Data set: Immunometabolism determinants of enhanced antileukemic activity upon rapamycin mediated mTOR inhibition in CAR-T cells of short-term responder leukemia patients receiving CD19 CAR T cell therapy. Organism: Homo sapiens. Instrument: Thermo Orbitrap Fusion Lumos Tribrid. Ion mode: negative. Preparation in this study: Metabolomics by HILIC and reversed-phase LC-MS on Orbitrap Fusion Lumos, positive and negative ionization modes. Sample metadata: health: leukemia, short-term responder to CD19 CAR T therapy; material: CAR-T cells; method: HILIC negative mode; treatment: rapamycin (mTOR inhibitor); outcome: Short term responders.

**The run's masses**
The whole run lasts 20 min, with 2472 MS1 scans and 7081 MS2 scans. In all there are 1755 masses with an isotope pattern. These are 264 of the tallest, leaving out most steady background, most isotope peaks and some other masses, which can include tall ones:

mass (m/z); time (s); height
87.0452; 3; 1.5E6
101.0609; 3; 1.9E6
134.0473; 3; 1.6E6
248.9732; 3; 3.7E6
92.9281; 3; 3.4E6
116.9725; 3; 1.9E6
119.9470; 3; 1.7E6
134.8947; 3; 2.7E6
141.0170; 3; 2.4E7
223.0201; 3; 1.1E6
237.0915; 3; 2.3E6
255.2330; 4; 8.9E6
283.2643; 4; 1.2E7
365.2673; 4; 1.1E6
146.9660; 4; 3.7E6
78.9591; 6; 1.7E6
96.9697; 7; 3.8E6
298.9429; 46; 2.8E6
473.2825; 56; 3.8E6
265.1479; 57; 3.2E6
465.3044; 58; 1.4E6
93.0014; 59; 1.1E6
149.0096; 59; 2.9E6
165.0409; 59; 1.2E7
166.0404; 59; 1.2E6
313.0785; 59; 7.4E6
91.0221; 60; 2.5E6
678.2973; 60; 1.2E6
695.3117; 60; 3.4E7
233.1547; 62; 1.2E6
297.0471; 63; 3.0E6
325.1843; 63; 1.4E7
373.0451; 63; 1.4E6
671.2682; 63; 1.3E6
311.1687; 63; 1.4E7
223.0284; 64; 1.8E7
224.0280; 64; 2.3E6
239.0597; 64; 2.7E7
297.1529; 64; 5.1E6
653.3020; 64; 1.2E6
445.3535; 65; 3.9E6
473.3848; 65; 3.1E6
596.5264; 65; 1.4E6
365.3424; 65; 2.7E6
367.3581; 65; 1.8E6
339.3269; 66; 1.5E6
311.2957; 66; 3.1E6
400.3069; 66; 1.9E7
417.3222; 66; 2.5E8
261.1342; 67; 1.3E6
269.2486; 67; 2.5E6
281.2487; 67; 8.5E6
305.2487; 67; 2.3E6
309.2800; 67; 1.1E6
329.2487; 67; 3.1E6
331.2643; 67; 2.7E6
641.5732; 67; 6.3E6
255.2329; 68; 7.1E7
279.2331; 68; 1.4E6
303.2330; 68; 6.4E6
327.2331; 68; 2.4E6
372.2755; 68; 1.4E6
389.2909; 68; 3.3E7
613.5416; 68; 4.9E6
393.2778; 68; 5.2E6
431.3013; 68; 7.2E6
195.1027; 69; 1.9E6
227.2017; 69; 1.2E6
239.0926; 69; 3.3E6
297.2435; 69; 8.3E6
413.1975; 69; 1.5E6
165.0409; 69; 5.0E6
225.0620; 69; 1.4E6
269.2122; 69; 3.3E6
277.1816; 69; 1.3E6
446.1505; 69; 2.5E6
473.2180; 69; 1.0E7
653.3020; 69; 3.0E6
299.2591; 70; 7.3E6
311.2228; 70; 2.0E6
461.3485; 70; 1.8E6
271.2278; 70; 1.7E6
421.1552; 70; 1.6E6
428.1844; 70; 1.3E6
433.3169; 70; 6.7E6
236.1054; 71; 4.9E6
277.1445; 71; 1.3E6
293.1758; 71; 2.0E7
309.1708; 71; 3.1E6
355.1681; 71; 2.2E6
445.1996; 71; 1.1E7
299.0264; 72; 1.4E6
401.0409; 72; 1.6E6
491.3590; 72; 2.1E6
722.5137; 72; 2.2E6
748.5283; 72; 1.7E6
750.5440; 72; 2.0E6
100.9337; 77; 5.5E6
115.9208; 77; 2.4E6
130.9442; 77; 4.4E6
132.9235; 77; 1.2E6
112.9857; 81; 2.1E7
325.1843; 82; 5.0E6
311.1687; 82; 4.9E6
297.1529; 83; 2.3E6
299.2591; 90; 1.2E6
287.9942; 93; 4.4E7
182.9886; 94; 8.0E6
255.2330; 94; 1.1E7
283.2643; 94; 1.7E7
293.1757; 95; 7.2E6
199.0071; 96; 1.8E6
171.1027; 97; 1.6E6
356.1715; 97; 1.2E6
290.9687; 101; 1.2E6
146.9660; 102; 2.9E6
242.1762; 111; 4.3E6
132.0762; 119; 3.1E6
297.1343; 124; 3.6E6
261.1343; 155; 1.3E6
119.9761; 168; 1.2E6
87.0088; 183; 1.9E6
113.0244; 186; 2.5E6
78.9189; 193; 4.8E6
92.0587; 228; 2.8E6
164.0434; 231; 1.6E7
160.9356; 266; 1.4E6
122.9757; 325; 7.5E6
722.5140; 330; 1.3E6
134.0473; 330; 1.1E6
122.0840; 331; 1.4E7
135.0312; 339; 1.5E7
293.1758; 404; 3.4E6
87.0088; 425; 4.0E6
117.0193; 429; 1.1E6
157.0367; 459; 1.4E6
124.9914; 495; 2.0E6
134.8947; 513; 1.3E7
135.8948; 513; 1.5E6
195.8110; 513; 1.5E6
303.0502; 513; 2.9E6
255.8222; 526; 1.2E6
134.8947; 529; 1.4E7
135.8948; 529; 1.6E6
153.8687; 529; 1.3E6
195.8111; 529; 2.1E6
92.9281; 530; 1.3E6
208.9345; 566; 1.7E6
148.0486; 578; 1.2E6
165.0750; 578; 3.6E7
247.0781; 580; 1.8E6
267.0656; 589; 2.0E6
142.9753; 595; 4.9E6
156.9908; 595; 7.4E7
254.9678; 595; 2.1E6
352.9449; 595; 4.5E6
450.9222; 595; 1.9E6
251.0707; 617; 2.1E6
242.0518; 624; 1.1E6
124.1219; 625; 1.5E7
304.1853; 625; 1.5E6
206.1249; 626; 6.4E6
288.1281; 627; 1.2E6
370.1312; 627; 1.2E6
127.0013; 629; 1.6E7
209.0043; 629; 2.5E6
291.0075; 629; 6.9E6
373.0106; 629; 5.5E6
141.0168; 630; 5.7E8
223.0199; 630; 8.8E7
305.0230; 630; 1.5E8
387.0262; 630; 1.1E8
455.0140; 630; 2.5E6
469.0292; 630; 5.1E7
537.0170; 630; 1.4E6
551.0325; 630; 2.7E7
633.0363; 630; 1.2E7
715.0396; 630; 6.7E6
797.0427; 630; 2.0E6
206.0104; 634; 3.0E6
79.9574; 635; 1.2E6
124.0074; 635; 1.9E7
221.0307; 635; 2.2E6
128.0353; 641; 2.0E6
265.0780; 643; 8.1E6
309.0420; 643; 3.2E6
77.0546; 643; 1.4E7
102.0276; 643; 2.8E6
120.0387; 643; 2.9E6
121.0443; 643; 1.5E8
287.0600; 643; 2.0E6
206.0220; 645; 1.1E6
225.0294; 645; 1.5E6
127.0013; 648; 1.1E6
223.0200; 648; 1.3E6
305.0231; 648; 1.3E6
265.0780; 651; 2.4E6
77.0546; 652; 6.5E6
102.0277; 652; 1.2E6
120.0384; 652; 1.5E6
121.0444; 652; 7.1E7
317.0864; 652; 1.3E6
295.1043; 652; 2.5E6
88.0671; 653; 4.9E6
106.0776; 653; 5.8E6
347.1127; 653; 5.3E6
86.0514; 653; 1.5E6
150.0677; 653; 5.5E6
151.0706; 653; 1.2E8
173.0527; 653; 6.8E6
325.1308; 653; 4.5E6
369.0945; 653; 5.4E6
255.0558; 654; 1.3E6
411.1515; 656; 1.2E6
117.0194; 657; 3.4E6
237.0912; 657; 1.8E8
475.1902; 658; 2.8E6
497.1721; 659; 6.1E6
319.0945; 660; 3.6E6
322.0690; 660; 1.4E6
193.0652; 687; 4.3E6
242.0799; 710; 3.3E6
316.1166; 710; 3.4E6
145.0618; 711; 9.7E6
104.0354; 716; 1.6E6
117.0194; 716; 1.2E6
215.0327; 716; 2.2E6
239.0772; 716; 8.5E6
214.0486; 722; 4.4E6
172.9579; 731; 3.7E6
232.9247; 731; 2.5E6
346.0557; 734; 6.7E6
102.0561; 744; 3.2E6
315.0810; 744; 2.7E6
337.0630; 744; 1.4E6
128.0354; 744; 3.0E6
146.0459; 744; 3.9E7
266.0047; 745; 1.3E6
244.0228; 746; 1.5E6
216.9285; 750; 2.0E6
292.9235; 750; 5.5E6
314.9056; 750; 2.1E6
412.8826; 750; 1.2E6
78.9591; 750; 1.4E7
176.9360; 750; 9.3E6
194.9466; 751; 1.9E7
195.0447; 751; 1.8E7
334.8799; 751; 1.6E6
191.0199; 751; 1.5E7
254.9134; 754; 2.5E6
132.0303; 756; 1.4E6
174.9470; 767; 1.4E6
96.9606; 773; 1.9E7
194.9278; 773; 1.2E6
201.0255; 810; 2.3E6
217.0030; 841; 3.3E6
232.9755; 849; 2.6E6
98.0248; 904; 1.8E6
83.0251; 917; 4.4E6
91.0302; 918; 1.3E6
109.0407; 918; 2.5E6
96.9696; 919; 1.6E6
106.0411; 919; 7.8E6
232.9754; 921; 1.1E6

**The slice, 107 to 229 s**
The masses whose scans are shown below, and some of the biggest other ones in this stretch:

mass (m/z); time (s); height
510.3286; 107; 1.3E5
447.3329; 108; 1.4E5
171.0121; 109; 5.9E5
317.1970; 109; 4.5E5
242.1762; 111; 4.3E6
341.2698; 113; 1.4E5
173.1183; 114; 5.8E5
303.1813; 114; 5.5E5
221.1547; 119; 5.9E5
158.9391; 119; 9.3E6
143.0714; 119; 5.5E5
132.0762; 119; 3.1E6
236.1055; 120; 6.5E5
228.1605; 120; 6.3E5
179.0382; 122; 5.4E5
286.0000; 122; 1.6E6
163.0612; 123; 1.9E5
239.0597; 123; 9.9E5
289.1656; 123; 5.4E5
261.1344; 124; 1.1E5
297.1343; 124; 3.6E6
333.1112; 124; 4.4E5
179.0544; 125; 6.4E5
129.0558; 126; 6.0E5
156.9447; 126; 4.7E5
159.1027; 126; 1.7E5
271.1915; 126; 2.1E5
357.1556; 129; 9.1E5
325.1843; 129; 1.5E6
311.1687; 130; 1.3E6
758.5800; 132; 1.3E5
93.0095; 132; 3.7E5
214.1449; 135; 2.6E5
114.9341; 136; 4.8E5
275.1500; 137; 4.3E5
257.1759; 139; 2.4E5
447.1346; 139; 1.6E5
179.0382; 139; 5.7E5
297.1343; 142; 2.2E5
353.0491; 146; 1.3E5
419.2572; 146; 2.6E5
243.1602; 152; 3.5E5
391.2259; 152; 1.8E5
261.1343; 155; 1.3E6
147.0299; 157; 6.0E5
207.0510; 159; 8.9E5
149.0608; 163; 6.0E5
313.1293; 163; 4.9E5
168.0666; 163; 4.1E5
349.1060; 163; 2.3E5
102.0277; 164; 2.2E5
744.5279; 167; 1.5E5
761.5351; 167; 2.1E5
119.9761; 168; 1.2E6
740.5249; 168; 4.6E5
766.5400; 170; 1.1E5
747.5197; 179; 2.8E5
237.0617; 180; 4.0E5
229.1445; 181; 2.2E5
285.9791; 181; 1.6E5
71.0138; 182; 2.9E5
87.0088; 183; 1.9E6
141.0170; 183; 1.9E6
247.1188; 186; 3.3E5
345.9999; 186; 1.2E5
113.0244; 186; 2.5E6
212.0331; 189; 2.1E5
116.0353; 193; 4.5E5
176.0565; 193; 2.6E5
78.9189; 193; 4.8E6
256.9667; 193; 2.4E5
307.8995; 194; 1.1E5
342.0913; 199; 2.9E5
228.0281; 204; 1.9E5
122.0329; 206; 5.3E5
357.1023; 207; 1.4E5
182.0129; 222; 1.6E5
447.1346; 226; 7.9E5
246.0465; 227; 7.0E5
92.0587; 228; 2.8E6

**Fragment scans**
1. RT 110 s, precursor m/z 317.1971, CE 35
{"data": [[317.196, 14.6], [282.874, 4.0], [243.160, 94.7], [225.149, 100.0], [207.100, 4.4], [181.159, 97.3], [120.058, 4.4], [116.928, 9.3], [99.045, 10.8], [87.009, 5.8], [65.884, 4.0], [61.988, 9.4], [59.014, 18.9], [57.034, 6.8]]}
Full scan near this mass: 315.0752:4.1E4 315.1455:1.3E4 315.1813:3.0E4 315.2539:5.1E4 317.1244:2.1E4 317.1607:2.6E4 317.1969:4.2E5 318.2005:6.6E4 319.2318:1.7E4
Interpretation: Fragments: 243.160 C13H23O4-, 225.149 C13H21O3-, 181.159 C12H21O-. The ion is C16H29O6-. Estimated probability 1.00.

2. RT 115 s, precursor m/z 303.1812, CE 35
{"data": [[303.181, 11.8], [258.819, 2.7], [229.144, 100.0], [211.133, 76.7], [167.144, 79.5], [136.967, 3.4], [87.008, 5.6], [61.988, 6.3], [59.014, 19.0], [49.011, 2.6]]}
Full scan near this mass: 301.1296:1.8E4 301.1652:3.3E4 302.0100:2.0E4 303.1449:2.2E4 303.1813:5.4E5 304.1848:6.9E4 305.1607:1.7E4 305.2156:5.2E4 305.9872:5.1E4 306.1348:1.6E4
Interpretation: Fragment formulas: 229.144 C12H21O4-, 167.144 C11H19O-. The ion is C15H27O6-. Estimated probability 1.00.

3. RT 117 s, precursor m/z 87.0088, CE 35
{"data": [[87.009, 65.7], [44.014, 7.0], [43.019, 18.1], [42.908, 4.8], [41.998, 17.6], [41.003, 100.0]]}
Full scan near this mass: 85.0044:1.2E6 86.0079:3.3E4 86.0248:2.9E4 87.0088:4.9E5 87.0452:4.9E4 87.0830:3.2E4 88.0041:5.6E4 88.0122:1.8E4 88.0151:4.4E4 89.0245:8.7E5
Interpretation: Assigned ions: 43.019 C2H3O-, 41.003 C2HO-. The ion is C3H3O3-. Estimated probability 1.00.

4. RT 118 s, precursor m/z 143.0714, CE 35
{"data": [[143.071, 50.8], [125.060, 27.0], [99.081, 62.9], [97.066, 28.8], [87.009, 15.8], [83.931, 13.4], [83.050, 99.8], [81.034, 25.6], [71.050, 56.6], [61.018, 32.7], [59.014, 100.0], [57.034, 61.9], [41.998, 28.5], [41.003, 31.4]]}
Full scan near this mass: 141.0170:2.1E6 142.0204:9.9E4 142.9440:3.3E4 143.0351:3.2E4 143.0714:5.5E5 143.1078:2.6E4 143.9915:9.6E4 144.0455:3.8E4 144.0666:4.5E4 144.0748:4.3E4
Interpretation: Peaks explained: 99.081 C6H11O-, 83.050 C5H7O-, 59.014 C2H3O2-. The ion is C7H11O3-. Estimated probability 1.00.

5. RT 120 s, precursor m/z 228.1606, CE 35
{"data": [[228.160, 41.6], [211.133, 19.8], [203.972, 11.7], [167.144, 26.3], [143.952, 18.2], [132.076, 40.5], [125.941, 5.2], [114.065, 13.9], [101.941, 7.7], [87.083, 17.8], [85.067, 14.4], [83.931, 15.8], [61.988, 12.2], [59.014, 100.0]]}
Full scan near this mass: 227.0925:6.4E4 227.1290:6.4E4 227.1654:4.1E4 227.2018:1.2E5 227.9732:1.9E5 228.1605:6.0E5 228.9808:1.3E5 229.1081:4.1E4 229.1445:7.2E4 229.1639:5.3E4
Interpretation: Peaks explained: 211.133 C12H19O3-, 167.144 C11H19O-, 59.014 C2H3O2-. The ion is C12H22NO3-. Estimated probability 0.98.

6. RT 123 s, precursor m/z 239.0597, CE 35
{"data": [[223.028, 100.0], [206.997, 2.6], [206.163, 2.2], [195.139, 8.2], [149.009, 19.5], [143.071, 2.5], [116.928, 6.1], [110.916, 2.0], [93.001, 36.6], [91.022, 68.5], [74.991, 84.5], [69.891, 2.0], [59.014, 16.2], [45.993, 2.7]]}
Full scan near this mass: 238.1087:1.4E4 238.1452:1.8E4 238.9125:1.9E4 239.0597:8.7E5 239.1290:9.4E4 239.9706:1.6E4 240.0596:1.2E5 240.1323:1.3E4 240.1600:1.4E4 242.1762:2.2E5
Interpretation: Mass differences fit C6H10O4 to 93.001. Candidate ion formulas, none certain: C8H15O6S- 0.90. If right, neutral C8H16O6S, [M-H]-. Under C8H15O6S-: peaks explained: 223.028 C7H11O6S-, 74.991 C2H3OS-. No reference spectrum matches.

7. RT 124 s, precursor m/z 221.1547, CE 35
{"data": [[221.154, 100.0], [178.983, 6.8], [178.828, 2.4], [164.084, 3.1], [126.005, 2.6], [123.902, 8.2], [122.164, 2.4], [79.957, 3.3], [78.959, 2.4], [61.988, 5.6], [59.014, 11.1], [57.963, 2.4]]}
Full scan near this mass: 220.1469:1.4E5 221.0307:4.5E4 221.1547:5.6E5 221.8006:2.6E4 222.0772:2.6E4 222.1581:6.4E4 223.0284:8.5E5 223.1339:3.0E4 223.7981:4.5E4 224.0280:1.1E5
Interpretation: The ion is C14H21O2-.

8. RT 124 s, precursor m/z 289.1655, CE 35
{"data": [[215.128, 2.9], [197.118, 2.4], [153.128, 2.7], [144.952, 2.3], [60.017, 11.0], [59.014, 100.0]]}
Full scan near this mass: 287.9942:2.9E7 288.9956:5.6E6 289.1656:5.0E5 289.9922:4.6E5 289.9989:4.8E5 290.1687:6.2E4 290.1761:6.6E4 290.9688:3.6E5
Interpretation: The ion is C14H25O6-. Estimated probability 0.91.

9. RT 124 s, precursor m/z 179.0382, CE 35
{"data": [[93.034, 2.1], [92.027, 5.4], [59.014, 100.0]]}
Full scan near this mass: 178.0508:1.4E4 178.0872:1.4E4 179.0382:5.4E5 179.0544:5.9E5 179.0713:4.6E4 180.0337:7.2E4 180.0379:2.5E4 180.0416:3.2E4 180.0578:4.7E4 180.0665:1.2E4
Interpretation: Small ions: 59.014 C2H3O2-. Candidate ion formulas, none certain: C6H11O4S- 0.96. If right, neutral C6H12O4S, [M-H]-. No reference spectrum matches. The spectrum may be mixed.

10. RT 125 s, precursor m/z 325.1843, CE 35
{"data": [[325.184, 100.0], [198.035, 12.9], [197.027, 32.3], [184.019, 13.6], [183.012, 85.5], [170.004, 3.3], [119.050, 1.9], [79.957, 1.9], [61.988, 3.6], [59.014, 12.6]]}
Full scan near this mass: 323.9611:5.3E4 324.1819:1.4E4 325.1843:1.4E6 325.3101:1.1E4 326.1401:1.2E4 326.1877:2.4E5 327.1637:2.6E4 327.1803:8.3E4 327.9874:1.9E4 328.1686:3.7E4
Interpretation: Peaks explained: 197.027 C9H9O3S-, 183.012 C8H7O3S-, 59.014 C2H3O2-. [M-H]- of C18H30O3S; a weak lead is 4-dodecan-6-ylbenzenesulfonic acid, CCCCCCC(CCCCC)c1ccc(S(=O)(=O)O)cc1 or something close to it. Estimated probability 0.52. Class: Benzene and substituted derivatives.

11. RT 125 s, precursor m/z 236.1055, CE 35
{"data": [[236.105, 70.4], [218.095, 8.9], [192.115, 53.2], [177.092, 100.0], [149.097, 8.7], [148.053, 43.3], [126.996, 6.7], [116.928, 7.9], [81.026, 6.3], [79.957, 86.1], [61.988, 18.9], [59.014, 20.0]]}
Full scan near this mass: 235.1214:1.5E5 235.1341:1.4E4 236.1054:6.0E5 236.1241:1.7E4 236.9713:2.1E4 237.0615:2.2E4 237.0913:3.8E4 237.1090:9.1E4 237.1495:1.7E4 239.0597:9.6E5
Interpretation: Mass differences fit CO2 to 192.115. Small ions: 59.014 C2H3O2-. No formula scored well. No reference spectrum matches.

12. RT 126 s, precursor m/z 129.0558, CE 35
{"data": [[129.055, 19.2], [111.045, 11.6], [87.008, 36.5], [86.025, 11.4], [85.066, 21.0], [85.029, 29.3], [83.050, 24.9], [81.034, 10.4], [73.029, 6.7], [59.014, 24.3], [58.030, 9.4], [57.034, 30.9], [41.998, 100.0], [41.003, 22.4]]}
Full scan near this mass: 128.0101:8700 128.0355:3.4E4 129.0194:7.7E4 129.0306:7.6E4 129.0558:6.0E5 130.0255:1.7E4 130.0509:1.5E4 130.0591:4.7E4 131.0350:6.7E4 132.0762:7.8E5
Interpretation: Mass differences fit H2O to 111.045, C3H6 to 87.008, CO2 to 85.066, CH2O2 to 83.050. Fragments: 87.008 C3H3O3-, 85.029 C4H5O2-, 83.050 C5H7O-, 59.014 C2H3O2-, 57.034 C3H5O-, 41.003 C2HO-. The ion is C6H9O3-. Estimated probability 1.00.

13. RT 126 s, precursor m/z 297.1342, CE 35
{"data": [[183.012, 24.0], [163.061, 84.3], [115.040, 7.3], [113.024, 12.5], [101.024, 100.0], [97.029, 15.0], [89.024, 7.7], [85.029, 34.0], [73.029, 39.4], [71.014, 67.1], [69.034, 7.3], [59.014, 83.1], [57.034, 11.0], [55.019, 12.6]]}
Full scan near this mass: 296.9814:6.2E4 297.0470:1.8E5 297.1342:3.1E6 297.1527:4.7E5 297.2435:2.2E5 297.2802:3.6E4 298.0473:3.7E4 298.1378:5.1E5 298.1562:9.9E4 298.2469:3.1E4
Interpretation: Assigned product ions: 163.061 C6H11O5-, 101.024 C4H5O3-, 71.014 C3H3O2-, 59.014 C2H3O2-. The ion is C15H21O6-. Estimated probability 0.99.

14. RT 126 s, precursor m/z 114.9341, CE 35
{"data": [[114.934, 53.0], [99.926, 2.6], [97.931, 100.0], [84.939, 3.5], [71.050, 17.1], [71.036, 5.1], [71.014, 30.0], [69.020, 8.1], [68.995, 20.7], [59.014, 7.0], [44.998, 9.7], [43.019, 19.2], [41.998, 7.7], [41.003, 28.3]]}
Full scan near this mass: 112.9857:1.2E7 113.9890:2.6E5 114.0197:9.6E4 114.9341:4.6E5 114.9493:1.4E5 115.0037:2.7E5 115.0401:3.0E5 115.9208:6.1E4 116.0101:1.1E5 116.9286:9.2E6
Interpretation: No formula scored well. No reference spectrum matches. The spectrum may be mixed.

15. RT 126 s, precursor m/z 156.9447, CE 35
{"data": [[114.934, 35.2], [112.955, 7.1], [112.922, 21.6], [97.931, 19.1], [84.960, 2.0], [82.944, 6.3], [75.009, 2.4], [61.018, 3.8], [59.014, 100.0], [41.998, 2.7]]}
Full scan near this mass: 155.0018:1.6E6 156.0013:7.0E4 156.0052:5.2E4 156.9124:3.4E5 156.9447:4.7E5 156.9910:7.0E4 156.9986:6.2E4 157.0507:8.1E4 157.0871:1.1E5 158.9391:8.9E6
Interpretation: Likely nickel adduct ion: NiC5H2NNa-. Estimated probability 0.86. The spectrum may be mixed.

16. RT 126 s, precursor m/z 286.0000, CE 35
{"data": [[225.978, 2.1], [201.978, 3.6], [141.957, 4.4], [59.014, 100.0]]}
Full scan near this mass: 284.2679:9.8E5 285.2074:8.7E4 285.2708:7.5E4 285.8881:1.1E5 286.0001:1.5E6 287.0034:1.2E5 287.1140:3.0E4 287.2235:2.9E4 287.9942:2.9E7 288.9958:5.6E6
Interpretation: Small ions: 59.014 C2H3O2-. Candidate ion formulas, none certain: C5H10N3O7P2- 0.12. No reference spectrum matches.

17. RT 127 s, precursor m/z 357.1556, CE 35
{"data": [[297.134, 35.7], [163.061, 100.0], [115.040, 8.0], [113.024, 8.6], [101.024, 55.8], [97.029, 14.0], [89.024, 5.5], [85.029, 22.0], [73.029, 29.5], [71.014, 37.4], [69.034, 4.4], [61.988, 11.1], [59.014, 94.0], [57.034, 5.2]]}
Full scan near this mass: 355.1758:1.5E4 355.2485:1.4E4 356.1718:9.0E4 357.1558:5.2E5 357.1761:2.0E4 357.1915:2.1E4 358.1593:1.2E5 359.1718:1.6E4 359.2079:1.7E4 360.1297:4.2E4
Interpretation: Peaks explained: 163.061 C6H11O5-, 101.024 C4H5O3-, 59.014 C2H3O2-. The ion is C17H25O8-. Estimated probability 1.00.

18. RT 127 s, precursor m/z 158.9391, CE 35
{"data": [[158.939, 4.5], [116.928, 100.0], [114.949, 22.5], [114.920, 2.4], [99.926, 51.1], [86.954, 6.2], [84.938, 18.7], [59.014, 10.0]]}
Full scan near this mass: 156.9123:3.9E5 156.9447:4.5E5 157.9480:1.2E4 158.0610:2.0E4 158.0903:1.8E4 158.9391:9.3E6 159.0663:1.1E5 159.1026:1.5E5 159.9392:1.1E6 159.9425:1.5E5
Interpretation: Reads as inorganic or metal-containing ion. Estimated probability 0.80.

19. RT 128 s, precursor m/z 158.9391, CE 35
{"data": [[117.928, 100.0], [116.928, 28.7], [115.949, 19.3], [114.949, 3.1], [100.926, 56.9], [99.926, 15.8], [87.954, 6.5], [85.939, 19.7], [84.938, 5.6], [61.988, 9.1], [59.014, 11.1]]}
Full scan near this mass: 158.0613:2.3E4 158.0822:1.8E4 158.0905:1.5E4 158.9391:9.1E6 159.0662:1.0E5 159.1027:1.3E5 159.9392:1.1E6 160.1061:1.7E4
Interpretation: Reads as inorganic or metal-containing ion. Estimated probability 0.80.

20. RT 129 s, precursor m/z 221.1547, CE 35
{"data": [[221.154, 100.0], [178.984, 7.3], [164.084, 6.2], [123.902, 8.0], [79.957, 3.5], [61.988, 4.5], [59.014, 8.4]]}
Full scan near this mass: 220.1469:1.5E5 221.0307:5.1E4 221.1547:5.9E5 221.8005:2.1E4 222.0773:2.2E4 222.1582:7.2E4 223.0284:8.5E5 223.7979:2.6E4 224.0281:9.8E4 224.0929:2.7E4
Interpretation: The ion is C14H21O2-.

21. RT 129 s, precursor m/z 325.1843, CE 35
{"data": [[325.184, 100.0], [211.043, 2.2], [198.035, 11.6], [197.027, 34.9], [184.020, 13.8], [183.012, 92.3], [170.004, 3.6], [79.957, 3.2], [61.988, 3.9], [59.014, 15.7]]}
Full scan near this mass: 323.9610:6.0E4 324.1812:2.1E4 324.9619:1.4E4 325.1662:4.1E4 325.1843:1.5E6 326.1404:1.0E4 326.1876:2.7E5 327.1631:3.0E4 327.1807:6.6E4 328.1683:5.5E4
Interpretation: Assigned ions: 197.027 C9H9O3S-, 183.012 C8H7O3S-, 59.014 C2H3O2-. [M-H]- of C18H30O3S; a weak lead is 4-dodecan-6-ylbenzenesulfonic acid, CCCCCCC(CCCCC)c1ccc(S(=O)(=O)O)cc1 or something close to it. Estimated probability 0.52. Class: Benzene and substituted derivatives.

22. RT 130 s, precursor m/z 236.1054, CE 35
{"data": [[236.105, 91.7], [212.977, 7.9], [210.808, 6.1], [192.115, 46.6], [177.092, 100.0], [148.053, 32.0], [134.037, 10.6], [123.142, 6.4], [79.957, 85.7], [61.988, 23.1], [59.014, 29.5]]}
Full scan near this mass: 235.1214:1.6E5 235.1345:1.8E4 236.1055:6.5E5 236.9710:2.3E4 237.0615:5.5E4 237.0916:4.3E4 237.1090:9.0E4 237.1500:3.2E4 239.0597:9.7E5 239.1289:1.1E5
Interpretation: Mass differences fit CO2 to 192.115. Small ions: 59.014 C2H3O2-. No formula scored well. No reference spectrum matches.

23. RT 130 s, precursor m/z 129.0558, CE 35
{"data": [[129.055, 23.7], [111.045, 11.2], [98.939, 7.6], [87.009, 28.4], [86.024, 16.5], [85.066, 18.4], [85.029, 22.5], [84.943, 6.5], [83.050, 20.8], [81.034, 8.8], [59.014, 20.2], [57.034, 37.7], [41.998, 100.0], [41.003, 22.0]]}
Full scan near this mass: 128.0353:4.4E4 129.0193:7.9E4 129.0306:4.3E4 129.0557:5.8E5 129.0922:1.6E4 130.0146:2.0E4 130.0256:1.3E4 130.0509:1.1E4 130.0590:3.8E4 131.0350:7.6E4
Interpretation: Mass differences fit H2O to 111.045, C3H6 to 87.009, CO2 to 85.066, CH2O2 to 83.050. The ion is C6H9O3-. Estimated probability 1.00.

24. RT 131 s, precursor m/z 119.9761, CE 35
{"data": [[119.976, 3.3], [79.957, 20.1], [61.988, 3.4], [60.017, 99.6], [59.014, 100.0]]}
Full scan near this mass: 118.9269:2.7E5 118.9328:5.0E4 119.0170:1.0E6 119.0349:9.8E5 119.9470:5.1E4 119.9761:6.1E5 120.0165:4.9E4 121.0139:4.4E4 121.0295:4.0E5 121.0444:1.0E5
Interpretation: Ion formula probably C2H2NO3S-. Some main peaks are unassigned, so the spectrum may be mixed.

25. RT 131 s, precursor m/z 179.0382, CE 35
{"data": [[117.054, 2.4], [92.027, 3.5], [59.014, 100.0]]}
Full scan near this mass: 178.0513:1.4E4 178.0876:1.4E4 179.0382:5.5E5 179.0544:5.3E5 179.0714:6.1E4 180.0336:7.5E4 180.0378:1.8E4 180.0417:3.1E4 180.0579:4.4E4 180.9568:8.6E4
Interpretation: Small ions: 59.014 C2H3O2-. Candidate ion formulas, none certain: C6H11O4S- 0.95. If right, neutral C6H12O4S, [M-H]-. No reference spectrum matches. The spectrum may be mixed.

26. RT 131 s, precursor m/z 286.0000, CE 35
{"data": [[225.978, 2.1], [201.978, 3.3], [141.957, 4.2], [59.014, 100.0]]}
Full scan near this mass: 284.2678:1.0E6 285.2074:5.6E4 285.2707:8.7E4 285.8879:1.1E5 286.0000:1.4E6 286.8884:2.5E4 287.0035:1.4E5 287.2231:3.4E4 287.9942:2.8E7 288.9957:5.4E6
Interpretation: Small ions: 59.014 C2H3O2-. Candidate ion formulas, none certain: C6H10ClN3O6P- 0.13; C5H10N3O7P2- 0.10. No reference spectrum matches.

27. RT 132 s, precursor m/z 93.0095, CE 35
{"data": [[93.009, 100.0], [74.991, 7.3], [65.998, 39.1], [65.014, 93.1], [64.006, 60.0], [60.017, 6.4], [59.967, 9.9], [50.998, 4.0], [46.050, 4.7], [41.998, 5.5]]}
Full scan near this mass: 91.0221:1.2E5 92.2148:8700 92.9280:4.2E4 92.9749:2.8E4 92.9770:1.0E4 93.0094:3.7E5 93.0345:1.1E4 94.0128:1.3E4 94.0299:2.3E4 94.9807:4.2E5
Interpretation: Fragments: 65.998 C3NO-, 65.014 C3HN2-. C4HN2O-; most likely C4H2N2O as [M-H]-. No structure assigned. Estimated probability 0.98.
Possible structures for C4H2N2O [M-H]- (probability):
  2-(hydroxymethylidene)propanedinitrile, N#CC(C#N)=CO, p=44%
  something else, p=56%

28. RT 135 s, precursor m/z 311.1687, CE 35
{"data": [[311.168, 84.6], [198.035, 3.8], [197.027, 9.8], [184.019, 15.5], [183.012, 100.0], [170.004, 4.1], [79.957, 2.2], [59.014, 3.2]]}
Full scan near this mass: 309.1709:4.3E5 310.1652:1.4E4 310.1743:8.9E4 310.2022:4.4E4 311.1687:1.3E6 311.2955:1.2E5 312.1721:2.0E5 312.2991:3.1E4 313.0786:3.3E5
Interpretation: Peaks explained: 197.027 C9H9O3S-, 183.012 C8H7O3S-. C17H27O3S-; most likely C17H28O3S as [M-H]-. No structure assigned. Estimated probability 0.99. Class: Benzene and substituted derivatives.
Possible structures for C17H28O3S [M-H]- (probability):
  4-undecan-3-ylbenzenesulfonic acid, CCCCCCCCC(CC)c1ccc(S(=O)(=O)O)cc1, p=13%
  4-undecan-6-ylbenzenesulfonic acid, CCCCCC(CCCCC)c1ccc(S(=O)(=O)O)cc1, p=11%
  C11-LAS, CCCCCCC(CCCC)c1ccc(S(=O)(=O)O)cc1, p=7%
  4-undecan-2-ylbenzenesulfonic acid, CCCCCCCCCC(C)c1ccc(S(=O)(=O)O)cc1, p=7%
  something else, p=62%

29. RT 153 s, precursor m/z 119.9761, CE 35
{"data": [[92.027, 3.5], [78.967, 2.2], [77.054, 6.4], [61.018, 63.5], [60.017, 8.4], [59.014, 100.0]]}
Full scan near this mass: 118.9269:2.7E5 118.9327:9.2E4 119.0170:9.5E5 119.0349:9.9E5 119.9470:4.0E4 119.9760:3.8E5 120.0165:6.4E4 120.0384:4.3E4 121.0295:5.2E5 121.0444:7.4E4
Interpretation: Ion formula probably C2H2NO3S-. A better scan would help confirm this. Some main peaks are unassigned, so the spectrum may be mixed.

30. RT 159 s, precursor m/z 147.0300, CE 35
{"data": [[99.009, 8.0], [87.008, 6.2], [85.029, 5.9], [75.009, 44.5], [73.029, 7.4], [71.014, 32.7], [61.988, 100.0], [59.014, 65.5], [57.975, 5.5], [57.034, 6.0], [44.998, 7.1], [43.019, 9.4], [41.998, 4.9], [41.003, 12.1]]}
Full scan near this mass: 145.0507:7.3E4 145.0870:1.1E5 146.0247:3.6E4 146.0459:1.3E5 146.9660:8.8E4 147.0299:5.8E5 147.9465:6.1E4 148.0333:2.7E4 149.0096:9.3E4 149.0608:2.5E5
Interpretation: Fragment formulas: 99.009 C4H3O3-, 75.009 C2H3O3-, 71.014 C3H3O2-, 59.014 C2H3O2-, 43.019 C2H3O-, 41.003 C2HO-. The ion is C5H7O5-. Estimated probability 1.00.

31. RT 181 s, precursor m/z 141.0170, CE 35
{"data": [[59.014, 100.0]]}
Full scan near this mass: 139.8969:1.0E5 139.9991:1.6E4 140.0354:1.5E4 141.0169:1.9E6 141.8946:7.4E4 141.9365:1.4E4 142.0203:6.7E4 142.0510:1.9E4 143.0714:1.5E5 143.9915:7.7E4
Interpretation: Likely salt cluster ion: C4H6O4Na-. A better scan would help confirm this. Estimated probability 0.95.

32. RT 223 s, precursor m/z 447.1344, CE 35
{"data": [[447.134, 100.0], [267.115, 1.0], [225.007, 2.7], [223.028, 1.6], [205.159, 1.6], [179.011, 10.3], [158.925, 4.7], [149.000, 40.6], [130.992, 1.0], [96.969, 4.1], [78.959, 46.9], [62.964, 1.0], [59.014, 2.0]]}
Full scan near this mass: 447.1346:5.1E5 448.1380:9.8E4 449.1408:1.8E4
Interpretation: Fragment formulas: 225.007 C6H11O5P2-, 179.011 C5H8O5P-, 149.000 C4H6O4P-, 96.969 H2O4P-, 78.959 O3P-, 59.014 C2H3O2-. Ion formula probably C19H29O8P2-. Estimated probability 0.57.
Possible structures for C19H30O8P2 [M-H]- (probability):
  CC(C)(C)c1ccc(OP2(=O)OCC3(COP(=O)(O)OC3)CO2)c(C(C)(C)C)c1, p=47%
  something else, p=53%

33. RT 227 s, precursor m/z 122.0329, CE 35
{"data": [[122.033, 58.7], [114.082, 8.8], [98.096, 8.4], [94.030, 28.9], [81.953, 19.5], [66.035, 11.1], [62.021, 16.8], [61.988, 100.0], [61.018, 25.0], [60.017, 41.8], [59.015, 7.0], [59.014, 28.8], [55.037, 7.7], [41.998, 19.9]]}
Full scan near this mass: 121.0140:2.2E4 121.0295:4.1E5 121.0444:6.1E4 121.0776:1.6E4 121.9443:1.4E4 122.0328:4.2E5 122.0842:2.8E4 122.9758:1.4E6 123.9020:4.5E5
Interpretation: Ion formula probably C7H5O2-. The selected precursor is its M+1 isotope peak.

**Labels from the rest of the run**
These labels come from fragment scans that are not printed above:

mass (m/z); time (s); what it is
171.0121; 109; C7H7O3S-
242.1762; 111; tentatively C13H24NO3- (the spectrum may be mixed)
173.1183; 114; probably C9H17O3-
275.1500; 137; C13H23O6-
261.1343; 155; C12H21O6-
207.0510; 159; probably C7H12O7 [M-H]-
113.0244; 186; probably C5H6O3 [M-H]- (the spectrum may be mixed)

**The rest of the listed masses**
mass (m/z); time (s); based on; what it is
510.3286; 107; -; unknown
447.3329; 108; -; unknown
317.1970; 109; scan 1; C16H29O6-
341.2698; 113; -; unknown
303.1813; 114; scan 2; C15H27O6-
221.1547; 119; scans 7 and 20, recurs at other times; probably C14H21O2- (perhaps background, or a peak's tail)
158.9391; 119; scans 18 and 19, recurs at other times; probably an inorganic or metal-containing ion (perhaps background, or a peak's tail)
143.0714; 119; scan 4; C7H11O3-
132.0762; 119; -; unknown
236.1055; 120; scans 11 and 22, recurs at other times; unknown (perhaps background, or a peak's tail)
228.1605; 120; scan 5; C12H22NO3-
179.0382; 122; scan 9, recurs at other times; unknown (perhaps background, or a peak's tail)
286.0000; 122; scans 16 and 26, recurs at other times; unknown (perhaps background, or a peak's tail)
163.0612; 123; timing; probably an in-source fragment of the molecule that gives 297.1343 (C15H21O6-)
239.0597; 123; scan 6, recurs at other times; unknown (perhaps background, or a peak's tail)
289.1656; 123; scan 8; C14H25O6-
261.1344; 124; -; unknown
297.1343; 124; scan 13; C15H21O6-
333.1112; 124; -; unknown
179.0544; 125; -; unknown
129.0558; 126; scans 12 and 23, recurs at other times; C6H9O3- (perhaps background, or a peak's tail)
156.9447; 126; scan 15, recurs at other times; probably a nickel adduct ion (perhaps background, or a peak's tail)
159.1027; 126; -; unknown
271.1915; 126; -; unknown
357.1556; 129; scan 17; C17H25O8-
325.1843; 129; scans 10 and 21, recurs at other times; tentatively 4-dodecan-6-ylbenzenesulfonic acid or an isomer, C18H30O3S [M-H]-, usually a lab contaminant (perhaps background, or a peak's tail)
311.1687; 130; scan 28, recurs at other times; probably C17H28O3S [M-H]- (perhaps background, or a peak's tail)
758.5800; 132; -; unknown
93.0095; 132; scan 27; probably C4H2N2O [M-H]-
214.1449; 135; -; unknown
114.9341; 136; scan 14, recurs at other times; unknown (perhaps background, or a peak's tail)
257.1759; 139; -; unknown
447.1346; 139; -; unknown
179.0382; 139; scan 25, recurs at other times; unknown (perhaps background, or a peak's tail)
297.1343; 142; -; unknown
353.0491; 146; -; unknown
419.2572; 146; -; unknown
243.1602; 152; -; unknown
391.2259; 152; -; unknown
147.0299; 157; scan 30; C5H7O5-
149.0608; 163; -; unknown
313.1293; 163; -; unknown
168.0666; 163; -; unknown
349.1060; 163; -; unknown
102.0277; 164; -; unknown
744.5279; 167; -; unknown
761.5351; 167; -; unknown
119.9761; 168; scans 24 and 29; tentatively C2H2NO3S- (the spectrum may be mixed)
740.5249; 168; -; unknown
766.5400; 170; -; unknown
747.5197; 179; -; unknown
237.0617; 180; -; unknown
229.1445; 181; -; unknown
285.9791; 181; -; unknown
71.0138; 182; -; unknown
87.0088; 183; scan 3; C3H3O3-
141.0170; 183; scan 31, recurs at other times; probably a salt cluster ion (perhaps background, or a peak's tail)
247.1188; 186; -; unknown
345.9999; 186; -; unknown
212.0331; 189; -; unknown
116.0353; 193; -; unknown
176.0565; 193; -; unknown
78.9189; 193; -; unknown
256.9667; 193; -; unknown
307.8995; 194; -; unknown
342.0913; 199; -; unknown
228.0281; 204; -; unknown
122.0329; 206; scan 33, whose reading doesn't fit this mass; unknown
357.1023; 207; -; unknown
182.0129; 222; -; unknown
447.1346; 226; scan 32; tentatively C19H29O8P2-
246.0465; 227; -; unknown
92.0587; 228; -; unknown